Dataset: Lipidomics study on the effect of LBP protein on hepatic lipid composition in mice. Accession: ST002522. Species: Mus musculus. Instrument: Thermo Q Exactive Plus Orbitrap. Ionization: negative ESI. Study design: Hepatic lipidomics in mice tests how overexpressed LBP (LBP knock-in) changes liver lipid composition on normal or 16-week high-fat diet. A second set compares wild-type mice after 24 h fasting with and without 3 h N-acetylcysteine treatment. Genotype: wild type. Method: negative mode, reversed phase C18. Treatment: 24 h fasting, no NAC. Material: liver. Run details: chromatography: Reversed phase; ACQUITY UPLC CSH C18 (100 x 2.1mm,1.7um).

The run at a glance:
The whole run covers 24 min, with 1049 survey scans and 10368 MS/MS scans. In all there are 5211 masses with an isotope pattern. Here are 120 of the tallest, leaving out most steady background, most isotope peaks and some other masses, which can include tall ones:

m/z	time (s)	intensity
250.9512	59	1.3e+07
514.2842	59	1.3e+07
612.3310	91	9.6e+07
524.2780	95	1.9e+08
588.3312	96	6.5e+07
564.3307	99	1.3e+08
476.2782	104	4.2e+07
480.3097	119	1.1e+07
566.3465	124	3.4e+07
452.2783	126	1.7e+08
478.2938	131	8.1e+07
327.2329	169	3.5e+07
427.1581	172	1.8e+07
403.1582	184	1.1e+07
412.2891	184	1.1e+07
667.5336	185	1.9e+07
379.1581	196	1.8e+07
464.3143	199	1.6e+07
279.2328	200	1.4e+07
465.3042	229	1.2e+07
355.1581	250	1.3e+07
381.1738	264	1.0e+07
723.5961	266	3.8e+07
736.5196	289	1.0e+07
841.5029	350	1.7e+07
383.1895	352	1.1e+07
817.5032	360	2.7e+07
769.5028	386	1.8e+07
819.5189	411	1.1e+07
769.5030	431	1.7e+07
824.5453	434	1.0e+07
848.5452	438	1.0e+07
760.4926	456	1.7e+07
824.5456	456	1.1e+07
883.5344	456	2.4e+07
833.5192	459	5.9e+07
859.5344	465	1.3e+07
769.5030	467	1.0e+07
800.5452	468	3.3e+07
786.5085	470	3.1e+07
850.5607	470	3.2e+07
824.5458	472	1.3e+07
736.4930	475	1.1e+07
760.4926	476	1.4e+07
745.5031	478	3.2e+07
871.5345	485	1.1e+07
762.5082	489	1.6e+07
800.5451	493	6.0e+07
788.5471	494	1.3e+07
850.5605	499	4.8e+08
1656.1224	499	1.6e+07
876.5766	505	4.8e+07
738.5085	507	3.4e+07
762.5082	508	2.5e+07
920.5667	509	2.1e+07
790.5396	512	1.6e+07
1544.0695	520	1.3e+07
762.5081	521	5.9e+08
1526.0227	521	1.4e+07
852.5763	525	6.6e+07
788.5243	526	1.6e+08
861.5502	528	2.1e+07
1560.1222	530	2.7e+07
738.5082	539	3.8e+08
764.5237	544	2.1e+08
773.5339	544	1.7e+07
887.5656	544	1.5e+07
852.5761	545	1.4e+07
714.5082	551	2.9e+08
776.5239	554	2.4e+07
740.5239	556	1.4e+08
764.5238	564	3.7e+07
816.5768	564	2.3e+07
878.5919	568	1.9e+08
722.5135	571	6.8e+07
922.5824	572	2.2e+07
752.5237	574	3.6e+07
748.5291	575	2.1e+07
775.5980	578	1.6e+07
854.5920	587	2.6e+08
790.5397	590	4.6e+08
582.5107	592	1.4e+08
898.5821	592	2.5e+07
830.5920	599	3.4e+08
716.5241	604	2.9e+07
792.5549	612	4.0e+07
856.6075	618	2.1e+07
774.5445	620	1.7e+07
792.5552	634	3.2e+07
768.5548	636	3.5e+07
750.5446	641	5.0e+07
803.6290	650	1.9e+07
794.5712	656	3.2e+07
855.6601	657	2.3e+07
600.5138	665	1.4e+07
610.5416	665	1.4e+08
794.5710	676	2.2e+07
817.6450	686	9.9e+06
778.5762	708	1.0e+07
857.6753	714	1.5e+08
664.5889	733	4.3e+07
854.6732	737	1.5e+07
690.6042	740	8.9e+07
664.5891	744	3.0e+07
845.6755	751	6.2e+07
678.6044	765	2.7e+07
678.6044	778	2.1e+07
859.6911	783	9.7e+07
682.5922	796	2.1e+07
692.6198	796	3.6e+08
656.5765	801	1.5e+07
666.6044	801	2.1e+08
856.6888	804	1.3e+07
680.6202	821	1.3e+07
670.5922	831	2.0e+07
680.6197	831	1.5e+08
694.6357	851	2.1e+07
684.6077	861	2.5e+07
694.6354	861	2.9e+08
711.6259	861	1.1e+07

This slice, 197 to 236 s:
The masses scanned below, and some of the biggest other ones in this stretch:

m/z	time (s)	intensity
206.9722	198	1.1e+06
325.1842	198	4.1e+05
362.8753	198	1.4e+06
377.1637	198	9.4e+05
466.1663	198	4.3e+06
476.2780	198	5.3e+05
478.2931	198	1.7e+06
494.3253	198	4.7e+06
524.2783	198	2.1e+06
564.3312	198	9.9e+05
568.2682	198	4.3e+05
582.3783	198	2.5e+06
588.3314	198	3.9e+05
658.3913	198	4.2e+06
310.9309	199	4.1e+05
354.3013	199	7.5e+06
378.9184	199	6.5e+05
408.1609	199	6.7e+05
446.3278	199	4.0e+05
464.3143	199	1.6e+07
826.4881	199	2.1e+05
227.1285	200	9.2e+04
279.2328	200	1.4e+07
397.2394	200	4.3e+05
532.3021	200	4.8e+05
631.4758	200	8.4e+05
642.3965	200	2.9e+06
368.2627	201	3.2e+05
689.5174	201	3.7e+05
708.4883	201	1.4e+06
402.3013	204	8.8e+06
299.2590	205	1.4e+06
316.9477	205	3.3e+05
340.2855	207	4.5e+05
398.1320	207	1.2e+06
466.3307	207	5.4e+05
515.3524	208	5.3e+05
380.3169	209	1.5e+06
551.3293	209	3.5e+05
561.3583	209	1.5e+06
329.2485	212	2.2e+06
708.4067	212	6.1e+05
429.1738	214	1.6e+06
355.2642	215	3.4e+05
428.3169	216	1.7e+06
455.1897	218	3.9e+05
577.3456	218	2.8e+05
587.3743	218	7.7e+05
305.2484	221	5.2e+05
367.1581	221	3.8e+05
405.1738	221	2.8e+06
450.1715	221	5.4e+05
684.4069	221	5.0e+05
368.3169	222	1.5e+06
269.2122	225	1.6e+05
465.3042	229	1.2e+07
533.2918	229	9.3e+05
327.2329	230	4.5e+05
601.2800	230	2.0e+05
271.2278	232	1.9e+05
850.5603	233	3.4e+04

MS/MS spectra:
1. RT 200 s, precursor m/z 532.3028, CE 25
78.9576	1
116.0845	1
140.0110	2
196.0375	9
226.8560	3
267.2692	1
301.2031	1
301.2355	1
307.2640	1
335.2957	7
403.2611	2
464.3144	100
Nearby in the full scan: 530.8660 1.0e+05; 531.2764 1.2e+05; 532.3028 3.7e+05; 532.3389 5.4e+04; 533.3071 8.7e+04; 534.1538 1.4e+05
Tentative composition C24H48NNaO8P-. This ion alone may not settle the call.
Peaks:
  335.2957 = C22H39O2-
  464.3144 = C23H47NO6P-

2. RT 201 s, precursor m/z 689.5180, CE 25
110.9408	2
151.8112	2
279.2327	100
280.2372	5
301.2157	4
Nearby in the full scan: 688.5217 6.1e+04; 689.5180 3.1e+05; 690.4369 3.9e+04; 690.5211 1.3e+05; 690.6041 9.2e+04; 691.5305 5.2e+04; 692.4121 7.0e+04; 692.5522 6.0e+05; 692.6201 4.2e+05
Tentative composition C45H69O5-. A better scan would help confirm this.
Peaks:
  279.2327 = C18H31O2-

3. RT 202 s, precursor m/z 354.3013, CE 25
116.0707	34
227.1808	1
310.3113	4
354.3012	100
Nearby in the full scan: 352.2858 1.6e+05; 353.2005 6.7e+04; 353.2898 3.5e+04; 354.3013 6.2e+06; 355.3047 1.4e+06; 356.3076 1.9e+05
C21H40NO3-; most likely C21H41NO3 as [M-H]-. No structure assigned.
Structure candidates for C21H41NO3 [M-H]-, most likely first:
  43% N-Palmitoyl valine, CCCCCCCCCCCCCCCC(=O)NC(C(=O)O)C(C)C
  7% 2-(hexadecanoylamino)pentanoic acid, CCCCCCCCCCCCCCCC(=O)NC(CCC)C(=O)O
  50% none of these
Peaks:
  116.0707 = C5H10NO2-
  310.3113 = C20H40NO-
  354.3012 = C21H40NO3- (precursor)

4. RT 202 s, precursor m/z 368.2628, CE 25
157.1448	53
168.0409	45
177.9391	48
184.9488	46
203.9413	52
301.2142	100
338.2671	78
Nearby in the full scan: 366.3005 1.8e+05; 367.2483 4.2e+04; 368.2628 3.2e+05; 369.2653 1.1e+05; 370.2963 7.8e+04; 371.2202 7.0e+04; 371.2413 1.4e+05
Tentative composition C21H38NO2S-. This ion alone may not settle the call. Some main peaks are unassigned, so the spectrum may be mixed.

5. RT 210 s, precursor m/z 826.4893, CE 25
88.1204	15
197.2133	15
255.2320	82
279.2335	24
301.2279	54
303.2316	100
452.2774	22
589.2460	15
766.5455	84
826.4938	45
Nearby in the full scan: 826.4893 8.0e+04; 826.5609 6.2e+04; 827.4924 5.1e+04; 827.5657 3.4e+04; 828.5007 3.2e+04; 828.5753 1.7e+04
Ion formula C43H73NO12P-; adduct and structure open. A better scan would help confirm this.

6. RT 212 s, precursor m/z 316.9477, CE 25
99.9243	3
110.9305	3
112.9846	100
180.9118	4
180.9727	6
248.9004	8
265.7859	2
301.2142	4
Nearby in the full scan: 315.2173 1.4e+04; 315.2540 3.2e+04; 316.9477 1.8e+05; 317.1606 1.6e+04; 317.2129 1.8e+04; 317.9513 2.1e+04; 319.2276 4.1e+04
Likely inorganic or metal-containing ion.

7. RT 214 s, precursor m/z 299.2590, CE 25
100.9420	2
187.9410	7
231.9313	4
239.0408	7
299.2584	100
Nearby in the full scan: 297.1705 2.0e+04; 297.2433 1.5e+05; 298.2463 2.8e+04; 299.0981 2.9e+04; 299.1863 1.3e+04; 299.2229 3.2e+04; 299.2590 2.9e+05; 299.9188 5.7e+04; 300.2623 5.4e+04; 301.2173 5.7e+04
Tentative composition C18H35O3-.

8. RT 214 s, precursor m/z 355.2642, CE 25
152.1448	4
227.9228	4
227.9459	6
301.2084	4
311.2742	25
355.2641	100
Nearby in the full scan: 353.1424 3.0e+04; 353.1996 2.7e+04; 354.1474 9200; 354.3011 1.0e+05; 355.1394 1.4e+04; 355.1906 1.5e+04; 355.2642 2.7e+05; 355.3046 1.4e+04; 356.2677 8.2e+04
C24H35O2-; most likely C24H36O2 as [M-H]-. No structure assigned.
Peaks:
  311.2742 = C23H35-
  355.2641 = C24H35O2- (precursor)

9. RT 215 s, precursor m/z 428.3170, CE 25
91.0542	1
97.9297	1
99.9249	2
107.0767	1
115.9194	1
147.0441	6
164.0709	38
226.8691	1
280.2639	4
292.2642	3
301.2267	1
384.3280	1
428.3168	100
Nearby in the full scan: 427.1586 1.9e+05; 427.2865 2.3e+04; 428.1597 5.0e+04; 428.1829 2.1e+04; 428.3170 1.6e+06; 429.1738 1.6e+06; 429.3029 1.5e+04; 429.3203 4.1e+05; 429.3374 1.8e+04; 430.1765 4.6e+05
A weak lead: FA 18:1 amide of phenylalanine, C27H43NO3, [M-H]-.
Peaks:
  147.0441 = C9H7O2-
  164.0709 = C9H10NO2-
  280.2639 = C18H34NO-
  292.2642 = C19H34NO-
  428.3168 = C27H42NO3- (precursor)

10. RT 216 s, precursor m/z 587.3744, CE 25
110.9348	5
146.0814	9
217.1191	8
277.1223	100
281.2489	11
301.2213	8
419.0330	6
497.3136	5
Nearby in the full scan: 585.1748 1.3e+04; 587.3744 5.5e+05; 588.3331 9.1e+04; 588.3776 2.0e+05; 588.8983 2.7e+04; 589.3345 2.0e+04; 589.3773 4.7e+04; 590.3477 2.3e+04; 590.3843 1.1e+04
Tentative composition C30H55N2O7S-.
Peaks:
  146.0814 = C6H12NO3-
  217.1191 = C9H17N2O4-
  281.2489 = C18H33O2-
  301.2213 = C17H33O2S-

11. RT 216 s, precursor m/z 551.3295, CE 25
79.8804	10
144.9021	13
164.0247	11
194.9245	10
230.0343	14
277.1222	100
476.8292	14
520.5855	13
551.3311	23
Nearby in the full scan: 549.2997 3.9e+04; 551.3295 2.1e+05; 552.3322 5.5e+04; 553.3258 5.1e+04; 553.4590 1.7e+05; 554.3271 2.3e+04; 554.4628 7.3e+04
C27H52ClN2O5S-; most likely C27H52N2O5S as [M+Cl]-. No structure assigned. A better scan would help confirm this.
Structure candidates for C27H52N2O5S [M+Cl]-, most likely first:
  15% CCCCCCCCCCCCCCCC(=O)SCCNC(=O)CCNC(=O)C(O)C(C)(C)CO (in silico)
  85% none of these
Peaks:
  230.0343 = C10H11ClO4-•
  551.3311 = C27H52ClN2O5S- (precursor)

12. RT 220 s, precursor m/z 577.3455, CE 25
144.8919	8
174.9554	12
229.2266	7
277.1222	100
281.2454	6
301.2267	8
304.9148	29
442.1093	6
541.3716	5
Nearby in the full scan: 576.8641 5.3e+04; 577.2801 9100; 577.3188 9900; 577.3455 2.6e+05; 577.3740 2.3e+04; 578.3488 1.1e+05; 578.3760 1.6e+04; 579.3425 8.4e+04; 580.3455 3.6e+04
C29H54ClN2O5S-; most likely C29H54N2O5S as [M+Cl]-. No structure assigned. This ion alone may not settle the call.
Peaks:
  174.9554 = C4ClN2O4-

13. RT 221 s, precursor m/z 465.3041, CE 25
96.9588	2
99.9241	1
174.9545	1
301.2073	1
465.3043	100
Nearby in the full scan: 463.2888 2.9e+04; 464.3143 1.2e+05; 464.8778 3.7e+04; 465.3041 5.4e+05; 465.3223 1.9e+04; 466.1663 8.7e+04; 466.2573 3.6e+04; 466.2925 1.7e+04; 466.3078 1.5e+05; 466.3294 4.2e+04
Tentative composition C27H45O4S-.

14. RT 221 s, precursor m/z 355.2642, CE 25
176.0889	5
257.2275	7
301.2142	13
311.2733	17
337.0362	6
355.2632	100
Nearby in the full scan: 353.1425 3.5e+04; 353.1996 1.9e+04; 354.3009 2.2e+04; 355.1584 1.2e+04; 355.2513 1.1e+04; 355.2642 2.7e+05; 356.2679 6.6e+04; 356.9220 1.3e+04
A weak lead: FA 24:6, C24H36O2, [M-H]-.
Peaks:
  257.2275 = C19H29-
  311.2733 = C23H35-
  355.2632 = C24H35O2- (precursor)

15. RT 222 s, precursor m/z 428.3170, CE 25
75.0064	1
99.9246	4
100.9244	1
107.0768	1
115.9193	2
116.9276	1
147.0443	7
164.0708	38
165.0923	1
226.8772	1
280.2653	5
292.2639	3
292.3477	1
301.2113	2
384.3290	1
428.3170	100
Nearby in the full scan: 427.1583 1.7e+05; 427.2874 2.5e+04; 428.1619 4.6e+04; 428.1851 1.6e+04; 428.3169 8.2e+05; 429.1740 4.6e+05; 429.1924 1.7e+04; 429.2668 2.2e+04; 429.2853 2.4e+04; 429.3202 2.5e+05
A weak lead: FA 18:1 amide of phenylalanine, C27H43NO3, [M-H]-.
Peaks:
  147.0443 = C9H7O2-
  164.0708 = C9H10NO2-
  280.2653 = C18H34NO-
  292.2639 = C19H34NO-
  428.3170 = C27H42NO3- (precursor)

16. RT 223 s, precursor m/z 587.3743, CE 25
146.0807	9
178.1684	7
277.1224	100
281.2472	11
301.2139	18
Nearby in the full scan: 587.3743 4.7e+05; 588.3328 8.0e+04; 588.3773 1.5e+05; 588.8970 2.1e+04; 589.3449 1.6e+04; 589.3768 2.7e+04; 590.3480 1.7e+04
Appears at about the same time as scan 12, and the two masses fit one molecule, C29H54N2O5S, as [M+Cl]- there and [M+HCOO]- here. So this ion is probably C30H55N2O7S-.
Peaks:
  301.2139 = C15H29N2O4-

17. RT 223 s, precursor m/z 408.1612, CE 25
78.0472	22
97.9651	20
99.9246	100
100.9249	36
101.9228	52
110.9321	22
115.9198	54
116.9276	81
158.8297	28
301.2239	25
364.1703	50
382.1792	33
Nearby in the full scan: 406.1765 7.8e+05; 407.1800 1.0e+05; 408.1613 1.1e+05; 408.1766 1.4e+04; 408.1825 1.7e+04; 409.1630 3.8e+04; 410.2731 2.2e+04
Probably not a sample metabolite as such: iron adduct ion, FeC17H35NO4Cl-.

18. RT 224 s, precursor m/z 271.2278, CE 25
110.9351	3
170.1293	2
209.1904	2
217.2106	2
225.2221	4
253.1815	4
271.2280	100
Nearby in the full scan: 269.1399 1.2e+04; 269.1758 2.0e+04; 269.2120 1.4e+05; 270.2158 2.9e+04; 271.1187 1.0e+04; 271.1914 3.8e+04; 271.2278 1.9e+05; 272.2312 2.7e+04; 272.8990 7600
Tentative composition C16H31O3-.

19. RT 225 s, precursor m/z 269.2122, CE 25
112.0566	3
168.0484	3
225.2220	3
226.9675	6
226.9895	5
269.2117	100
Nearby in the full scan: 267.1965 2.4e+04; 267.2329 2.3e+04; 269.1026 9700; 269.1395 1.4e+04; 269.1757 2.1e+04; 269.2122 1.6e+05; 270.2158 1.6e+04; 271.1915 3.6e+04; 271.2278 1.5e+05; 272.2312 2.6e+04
Tentative composition C16H29O3-. A better scan would help confirm this.

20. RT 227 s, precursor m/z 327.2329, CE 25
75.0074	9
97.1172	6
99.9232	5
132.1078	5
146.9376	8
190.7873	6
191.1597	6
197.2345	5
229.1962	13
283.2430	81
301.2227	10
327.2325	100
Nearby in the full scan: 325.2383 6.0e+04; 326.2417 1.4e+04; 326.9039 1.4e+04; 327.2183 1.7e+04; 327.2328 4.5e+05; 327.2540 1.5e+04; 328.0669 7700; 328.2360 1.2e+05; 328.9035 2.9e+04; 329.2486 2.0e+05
Tentative composition C22H31O2-. Possibly formed in the source.
Peaks:
  229.1962 = C17H25-
  283.2430 = C21H31-
  327.2325 = C22H31O2- (precursor)

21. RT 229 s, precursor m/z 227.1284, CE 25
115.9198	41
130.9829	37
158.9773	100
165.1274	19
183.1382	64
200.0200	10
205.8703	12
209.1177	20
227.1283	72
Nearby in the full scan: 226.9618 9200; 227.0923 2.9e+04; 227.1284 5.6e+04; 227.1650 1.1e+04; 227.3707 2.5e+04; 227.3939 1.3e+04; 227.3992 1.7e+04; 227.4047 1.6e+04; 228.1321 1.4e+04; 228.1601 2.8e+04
Ion formula C12H19O4-; adduct and structure open. The spectrum may be mixed.

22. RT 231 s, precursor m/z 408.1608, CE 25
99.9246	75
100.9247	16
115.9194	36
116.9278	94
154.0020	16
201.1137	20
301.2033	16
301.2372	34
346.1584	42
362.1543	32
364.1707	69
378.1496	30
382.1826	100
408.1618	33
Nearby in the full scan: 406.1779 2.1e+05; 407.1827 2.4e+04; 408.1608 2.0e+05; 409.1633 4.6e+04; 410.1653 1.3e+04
Probably not a sample metabolite as such: iron adduct ion, FeC17H35NO4Cl-.

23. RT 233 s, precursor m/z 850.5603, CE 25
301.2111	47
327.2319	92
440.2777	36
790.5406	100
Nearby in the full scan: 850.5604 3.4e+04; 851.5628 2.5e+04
C47H81NO10P-; most likely C46H80NO8P as [M+HCOO]-. No structure assigned. Likely class: Glycerophospholipids.
Peaks:
  327.2319 = C22H31O2-
  440.2777 = C20H43NO7P-
  790.5406 = C45H77NO8P-

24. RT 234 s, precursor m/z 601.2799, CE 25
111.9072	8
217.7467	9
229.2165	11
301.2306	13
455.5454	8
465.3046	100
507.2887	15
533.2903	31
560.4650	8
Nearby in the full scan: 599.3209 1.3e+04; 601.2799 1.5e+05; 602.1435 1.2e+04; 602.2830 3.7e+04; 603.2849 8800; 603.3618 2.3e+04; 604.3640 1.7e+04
Tentative formulas, best first: C30H42N4O7P- 0.08.

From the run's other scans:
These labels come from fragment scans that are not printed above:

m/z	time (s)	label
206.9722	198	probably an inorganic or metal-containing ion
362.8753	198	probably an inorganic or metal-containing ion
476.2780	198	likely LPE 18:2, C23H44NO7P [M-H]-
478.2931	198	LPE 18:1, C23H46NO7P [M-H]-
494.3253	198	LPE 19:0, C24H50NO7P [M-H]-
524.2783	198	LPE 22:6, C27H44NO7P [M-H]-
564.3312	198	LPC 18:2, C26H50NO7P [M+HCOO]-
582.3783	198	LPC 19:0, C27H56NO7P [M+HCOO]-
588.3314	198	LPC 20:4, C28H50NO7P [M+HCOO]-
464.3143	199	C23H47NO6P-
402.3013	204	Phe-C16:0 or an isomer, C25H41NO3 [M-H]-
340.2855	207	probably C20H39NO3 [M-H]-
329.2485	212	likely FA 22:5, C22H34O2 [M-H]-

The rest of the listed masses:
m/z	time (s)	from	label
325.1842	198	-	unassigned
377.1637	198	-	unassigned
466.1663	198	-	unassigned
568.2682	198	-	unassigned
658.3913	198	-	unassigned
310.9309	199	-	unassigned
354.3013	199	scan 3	probably C21H41NO3 [M-H]-
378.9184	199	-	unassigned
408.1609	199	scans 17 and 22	probably an iron adduct ion
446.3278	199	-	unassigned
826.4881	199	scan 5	probably C43H73NO12P-
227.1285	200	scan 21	probably C12H19O4- (the spectrum may be mixed)
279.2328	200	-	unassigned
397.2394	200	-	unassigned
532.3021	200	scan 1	tentatively C24H48NNaO8P-
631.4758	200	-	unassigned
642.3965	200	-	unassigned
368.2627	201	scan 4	tentatively C21H38NO2S- (the spectrum may be mixed)
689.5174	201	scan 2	tentatively C45H69O5-
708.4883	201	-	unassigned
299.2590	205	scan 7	tentatively C18H35O3-
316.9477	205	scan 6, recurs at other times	probably an inorganic or metal-containing ion (perhaps background, or a peak's tail)
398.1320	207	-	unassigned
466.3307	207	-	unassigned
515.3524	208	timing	probably [M-H]- of the molecule that gives 551.3293 (C27H52N2O5S)
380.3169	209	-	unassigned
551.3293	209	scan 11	probably C27H52N2O5S [M+Cl]-
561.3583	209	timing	probably [M+HCOO]- of the molecule that gives 551.3293 (C27H52N2O5S)
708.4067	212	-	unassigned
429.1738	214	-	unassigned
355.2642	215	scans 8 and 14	tentatively FA 24:6, C24H36O2 [M-H]-
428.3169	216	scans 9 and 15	tentatively FA 18:1 amide of phenylalanine, C27H43NO3 [M-H]-
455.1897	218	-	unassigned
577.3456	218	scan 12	probably C29H54N2O5S [M+Cl]-
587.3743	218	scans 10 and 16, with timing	probably [M+HCOO]- of the molecule that gives 577.3456 (C29H54N2O5S)
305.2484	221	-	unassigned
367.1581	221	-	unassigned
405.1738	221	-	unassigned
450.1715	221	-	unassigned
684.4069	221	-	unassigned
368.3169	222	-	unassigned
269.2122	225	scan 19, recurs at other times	tentatively C16H29O3- (perhaps background, or a peak's tail)
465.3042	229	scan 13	tentatively C27H45O4S-
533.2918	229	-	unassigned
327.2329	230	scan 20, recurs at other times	tentatively C22H31O2- (perhaps background, or a peak's tail)
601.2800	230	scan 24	unassigned
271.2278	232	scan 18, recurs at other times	tentatively C16H31O3- (perhaps background, or a peak's tail)
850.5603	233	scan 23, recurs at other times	probably C46H80NO8P [M+HCOO]- (perhaps background, or a peak's tail)

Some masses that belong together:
- At 209 s, 3 masses probably come from one molecule, C27H52N2O5S: 551.3293 [M+Cl]-, 515.3524 [M-H]- and 561.3583 [M+HCOO]-.
- At 218 s, 2 masses probably come from one molecule, C29H54N2O5S: 577.3456 [M+Cl]- and 587.3743 [M+HCOO]-.